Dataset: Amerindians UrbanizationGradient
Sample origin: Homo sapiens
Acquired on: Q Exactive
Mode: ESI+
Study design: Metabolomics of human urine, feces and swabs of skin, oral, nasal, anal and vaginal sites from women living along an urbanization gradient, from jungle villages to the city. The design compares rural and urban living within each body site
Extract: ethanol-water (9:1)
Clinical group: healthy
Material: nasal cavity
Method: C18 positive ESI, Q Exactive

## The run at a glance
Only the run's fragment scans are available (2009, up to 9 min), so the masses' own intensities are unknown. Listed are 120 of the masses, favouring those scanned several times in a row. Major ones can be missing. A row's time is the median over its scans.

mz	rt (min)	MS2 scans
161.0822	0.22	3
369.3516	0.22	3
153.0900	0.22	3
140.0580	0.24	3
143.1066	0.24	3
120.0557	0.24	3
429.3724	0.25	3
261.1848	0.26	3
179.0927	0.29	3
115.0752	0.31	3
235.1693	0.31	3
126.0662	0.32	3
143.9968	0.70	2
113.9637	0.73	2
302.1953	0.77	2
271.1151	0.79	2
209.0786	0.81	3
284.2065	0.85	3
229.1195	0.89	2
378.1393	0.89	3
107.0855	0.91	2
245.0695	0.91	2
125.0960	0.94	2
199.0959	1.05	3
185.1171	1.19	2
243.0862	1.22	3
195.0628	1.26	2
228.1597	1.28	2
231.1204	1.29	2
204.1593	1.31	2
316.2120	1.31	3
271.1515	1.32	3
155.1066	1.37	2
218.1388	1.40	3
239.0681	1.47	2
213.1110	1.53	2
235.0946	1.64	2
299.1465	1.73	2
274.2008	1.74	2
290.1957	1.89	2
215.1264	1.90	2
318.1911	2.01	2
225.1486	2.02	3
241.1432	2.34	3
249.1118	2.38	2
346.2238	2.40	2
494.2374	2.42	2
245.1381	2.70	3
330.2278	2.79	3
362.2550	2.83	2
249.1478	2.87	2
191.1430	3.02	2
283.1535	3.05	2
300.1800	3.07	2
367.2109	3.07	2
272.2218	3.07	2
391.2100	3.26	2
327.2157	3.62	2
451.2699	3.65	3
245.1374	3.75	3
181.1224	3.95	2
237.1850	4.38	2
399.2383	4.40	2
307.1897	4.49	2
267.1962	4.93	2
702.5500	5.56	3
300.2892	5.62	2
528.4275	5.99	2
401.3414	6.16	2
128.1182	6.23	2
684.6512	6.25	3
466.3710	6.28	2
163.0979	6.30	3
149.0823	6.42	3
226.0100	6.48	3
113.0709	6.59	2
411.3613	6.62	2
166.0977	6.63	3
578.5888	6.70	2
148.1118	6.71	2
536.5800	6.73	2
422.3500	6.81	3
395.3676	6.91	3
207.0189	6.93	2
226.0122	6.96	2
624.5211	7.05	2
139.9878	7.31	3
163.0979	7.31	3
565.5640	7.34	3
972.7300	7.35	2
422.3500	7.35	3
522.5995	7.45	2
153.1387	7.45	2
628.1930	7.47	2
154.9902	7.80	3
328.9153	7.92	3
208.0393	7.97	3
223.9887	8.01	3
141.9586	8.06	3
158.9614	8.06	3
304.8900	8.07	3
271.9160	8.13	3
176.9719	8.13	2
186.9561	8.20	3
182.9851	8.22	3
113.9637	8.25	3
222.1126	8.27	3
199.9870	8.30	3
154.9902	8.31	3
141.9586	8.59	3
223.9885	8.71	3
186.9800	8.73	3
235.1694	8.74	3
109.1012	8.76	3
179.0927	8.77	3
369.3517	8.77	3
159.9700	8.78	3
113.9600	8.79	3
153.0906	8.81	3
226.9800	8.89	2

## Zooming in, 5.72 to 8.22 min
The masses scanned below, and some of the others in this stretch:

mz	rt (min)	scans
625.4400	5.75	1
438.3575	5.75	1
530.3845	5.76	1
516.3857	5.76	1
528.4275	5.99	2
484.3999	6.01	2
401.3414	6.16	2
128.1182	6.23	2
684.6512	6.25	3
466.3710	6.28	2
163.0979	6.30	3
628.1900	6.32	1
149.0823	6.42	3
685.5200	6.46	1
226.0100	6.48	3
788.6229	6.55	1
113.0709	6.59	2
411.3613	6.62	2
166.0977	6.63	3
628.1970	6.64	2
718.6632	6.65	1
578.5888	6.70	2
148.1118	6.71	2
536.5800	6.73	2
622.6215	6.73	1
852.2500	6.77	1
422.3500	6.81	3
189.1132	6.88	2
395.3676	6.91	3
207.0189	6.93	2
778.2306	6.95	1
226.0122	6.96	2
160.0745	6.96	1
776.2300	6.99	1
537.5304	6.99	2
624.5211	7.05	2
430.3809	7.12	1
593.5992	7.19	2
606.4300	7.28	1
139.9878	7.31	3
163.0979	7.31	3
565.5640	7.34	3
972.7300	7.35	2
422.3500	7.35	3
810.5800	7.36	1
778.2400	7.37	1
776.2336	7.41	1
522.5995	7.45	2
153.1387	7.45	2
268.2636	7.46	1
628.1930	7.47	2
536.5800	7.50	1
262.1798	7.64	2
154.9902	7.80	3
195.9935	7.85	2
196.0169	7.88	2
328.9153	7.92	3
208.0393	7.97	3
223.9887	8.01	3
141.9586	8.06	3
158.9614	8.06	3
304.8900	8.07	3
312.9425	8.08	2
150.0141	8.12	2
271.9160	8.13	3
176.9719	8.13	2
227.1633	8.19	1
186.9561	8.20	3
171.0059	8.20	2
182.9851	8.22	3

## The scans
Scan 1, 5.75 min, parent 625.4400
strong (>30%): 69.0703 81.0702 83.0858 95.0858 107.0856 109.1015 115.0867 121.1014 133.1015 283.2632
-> Formula candidates: C34H61N2O8+ 0.10. By mass alone: 115.0867 C5H11N2O+, 109.1015 C8H13+, 107.0856 C8H11+, 95.0858 C7H11+, 83.0858 C6H11+, 81.0702 C6H9+, 69.0703 C5H9+.

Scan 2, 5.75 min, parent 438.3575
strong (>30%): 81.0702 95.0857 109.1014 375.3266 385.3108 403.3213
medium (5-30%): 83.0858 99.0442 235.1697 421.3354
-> Ion C26H48NO4+, likely [M+NH4]+ of C26H44O4; structure open. This scan alone may not settle the call. (p = 0.91).
Peak assignments:
- 81.0702 = C6H9+
- 83.0858 = C6H11+
- 95.0857 = C7H11+
- 99.0442 = C5H7O2+
- 109.1014 = C8H13+
- 235.1697 = C15H23O2+
- 375.3266 = C25H43O2+ (CH5NO2 lost)
- 385.3108 = C26H41O2+ (2 H2O + NH3 lost)
- 403.3213 = C26H43O3+ (H2O + NH3 lost)

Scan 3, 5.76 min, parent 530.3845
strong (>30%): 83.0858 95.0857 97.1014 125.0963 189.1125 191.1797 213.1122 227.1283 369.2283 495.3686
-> Ion formula C32H52NO5+; adduct and structure open. This scan alone may not settle the call. (p = 0.96).
Peak assignments:
- 83.0858 = C6H11+
- 95.0857 = C7H11+
- 97.1014 = C7H13+
- 189.1125 = C9H17O4+
- 191.1797 = C14H23+
- 213.1122 = C11H17O4+
- 227.1283 = C12H19O4+
- 369.2283 = C23H31NO3+•
- 495.3686 = C32H49NO3+•

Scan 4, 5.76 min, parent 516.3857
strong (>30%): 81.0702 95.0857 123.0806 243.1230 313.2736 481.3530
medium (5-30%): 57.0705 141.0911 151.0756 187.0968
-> Ion formula probably C28H54NO7+.
Peak assignments:
- 57.0705 = C4H9+
- 81.0702 = C6H9+
- 95.0857 = C7H11+
- 141.0911 = C8H13O2+
- 151.0756 = C9H11O2+
- 187.0968 = C9H15O4+
- 243.1230 = C12H19O5+
- 313.2736 = C19H37O3+
- 481.3530 = C28H49O6+ (H2O + NH3 lost)

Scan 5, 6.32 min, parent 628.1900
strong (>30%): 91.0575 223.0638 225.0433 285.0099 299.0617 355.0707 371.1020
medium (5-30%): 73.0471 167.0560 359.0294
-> Likely siloxane background ion. (p = 0.95)

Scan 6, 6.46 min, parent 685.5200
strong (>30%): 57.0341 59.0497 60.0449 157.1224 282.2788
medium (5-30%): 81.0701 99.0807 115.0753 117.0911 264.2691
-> By mass alone: 117.0911 C6H13O2+, 99.0807 C6H11O+, 81.0701 C6H9+, 60.0449 C2H6NO+, 59.0497 C3H7O+, 57.0341 C3H5O+.

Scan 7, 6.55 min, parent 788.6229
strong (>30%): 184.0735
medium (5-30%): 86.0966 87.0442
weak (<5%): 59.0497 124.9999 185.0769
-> By mass alone: 87.0442 C4H7O2+, 86.0966 C5H12N+.

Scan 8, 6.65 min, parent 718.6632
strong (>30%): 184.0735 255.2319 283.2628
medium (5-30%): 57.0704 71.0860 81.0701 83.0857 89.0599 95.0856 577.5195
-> By mass alone: 95.0856 C7H11+, 89.0599 C4H9O2+, 83.0857 C6H11+, 81.0701 C6H9+, 71.0860 C5H11+, 57.0704 C4H9+.

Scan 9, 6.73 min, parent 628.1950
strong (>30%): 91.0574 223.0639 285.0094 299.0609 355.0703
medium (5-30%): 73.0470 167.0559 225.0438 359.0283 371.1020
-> Likely siloxane background ion. (p = 0.95)

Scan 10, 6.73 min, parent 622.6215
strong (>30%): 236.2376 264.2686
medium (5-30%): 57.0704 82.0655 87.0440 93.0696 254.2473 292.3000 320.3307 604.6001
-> By mass alone: 93.0696 C7H9+, 87.0440 C4H7O2+, 82.0655 C5H8N+, 57.0704 C4H9+.

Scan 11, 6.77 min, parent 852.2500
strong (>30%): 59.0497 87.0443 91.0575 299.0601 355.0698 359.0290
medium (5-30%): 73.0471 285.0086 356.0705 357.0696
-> By mass alone: 87.0443 C4H7O2+, 59.0497 C3H7O+.

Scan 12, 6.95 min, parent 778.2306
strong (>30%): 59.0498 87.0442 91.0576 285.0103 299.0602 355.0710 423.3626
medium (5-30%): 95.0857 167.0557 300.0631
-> By mass alone: 95.0857 C7H11+, 87.0442 C4H7O2+, 59.0498 C3H7O+.

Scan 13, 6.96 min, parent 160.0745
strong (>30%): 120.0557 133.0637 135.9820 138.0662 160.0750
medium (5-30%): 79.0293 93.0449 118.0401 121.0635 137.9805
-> Neutral losses: HCN to 133.0637. By mass alone: 120.0557 C6H6N3+, 118.0401 C6H4N3+, 93.0449 C5H5N2+.

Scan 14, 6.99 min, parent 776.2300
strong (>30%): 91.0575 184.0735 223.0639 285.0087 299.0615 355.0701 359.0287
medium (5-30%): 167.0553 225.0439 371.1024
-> Likely siloxane background ion. (p = 0.95)

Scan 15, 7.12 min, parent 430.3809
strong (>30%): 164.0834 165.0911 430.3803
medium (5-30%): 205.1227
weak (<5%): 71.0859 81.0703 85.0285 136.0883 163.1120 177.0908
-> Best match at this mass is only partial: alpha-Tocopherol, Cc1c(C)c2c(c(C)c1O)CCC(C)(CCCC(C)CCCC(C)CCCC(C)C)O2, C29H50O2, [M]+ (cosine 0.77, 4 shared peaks). Formula candidates: C25H53NO2P+ 0.17.

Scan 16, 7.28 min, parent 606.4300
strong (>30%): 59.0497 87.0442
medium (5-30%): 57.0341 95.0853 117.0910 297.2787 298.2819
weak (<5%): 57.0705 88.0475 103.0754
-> Formula candidates: C42H56NO2+ 0.46. By mass alone: 95.0853 C7H11+, 87.0442 C4H7O2+, 59.0497 C3H7O+, 57.0341 C3H5O+.

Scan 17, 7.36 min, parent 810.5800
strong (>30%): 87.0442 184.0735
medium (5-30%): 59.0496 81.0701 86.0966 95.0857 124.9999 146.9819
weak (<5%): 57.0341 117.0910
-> By mass alone: 95.0857 C7H11+, 87.0442 C4H7O2+, 86.0966 C5H12N+, 81.0701 C6H9+, 59.0496 C3H7O+.

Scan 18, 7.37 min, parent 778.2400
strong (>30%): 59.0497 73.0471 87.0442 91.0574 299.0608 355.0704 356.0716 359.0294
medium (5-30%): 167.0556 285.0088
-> By mass alone: 87.0442 C4H7O2+, 59.0497 C3H7O+.

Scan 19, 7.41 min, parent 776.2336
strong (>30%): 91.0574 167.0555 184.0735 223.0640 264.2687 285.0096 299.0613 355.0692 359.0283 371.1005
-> Likely siloxane background ion. (p = 0.95)

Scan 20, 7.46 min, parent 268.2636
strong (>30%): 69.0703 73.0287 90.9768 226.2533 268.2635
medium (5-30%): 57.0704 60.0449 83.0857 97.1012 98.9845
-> Ion formula probably C17H34NO+. (p = 0.80).
Peak assignments:
- 57.0704 = C4H9+
- 60.0449 = C2H6NO+
- 69.0703 = C5H9+
- 83.0857 = C6H11+
- 97.1012 = C7H13+
- 226.2533 = C15H32N+ (C2H2O lost)
- 268.2635 = C17H34NO+ (precursor)
Chance of each structure for C17H33NO [M+H]+:
- N-[(E)-pentadec-2-enyl]acetamide, CCCCCCCCCCCCC=CCNC(C)=O, p=37%
- other, p=63%

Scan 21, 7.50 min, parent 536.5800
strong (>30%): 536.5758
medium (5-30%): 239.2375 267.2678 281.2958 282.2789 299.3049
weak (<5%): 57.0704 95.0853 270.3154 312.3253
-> By mass alone: 95.0853 C7H11+, 57.0704 C4H9+.

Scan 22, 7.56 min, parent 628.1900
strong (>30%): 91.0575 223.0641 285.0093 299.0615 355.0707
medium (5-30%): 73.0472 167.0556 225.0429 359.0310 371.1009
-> Likely siloxane background ion. (p = 0.95)

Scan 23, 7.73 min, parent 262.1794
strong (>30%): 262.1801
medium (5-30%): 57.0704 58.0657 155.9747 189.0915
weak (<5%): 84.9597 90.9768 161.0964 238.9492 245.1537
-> Ion formula C16H24NO2+; adduct and structure open. This scan alone may not settle the call. (p = 0.95).
Peak assignments:
- 57.0704 = C4H9+
- 58.0657 = C3H8N+
- 161.0964 = C11H13O+
- 189.0915 = C12H13O2+ (C4H11N lost)
- 245.1537 = C16H21O2+ (NH3 lost)
- 262.1801 = C16H24NO2+ (precursor)

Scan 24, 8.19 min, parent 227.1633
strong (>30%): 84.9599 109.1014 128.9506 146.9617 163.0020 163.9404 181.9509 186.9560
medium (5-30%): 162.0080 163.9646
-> Ion formula probably C13H23O3+. Some main peaks are unassigned, so the spectrum may be mixed.

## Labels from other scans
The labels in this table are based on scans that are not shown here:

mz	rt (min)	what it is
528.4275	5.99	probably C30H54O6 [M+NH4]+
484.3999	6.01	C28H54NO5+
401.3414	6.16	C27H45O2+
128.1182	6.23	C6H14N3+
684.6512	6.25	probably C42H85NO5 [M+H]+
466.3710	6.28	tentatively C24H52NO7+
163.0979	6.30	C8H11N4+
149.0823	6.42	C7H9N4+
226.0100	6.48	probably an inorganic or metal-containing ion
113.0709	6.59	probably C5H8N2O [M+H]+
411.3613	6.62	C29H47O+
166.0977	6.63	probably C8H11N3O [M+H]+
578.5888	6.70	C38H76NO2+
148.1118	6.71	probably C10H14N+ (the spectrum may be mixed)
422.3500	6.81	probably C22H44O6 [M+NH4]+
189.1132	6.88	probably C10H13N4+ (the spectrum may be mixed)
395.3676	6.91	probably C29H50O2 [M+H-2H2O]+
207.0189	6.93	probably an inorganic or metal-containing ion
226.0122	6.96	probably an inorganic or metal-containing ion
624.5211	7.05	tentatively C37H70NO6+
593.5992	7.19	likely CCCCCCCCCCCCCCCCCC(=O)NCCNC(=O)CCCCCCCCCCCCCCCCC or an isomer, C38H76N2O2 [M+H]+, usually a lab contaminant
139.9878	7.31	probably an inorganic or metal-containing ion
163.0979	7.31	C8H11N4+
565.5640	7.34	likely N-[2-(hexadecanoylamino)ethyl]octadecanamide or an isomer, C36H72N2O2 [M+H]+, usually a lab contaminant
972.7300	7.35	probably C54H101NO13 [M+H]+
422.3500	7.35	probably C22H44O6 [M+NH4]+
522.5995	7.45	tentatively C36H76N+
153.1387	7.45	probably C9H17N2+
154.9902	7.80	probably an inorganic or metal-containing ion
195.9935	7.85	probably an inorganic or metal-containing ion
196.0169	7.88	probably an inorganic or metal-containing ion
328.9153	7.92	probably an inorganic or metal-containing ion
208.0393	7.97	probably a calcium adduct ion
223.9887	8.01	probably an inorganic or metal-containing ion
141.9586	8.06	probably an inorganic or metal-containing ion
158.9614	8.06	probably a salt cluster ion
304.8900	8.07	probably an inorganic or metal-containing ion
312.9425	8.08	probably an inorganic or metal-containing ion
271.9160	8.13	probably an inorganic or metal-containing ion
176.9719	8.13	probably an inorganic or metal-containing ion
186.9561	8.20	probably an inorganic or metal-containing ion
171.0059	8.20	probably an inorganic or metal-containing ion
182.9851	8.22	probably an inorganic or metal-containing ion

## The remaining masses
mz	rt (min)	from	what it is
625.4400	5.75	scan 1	unlabelled
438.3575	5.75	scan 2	probably C26H44O4 [M+NH4]+
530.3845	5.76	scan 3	probably C32H52NO5+
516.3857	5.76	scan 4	tentatively C28H54NO7+
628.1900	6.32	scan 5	probably a siloxane background ion
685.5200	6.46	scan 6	unlabelled
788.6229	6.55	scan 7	unlabelled
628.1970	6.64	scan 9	probably a siloxane background ion
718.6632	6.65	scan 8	unlabelled
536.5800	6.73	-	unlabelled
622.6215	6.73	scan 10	unlabelled
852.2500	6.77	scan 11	unlabelled
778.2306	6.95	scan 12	unlabelled
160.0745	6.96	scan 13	unlabelled
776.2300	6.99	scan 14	probably a siloxane background ion
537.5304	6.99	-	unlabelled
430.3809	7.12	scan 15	unlabelled
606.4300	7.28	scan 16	unlabelled
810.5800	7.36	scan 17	unlabelled
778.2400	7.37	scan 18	unlabelled
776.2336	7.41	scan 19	probably a siloxane background ion
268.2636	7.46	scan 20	tentatively C17H34NO+
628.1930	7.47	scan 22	probably a siloxane background ion
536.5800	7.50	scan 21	unlabelled
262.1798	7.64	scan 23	probably C16H24NO2+
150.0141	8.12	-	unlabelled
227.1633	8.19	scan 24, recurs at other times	tentatively C13H23O3+ (the spectrum may be mixed) (perhaps background, or a peak's tail)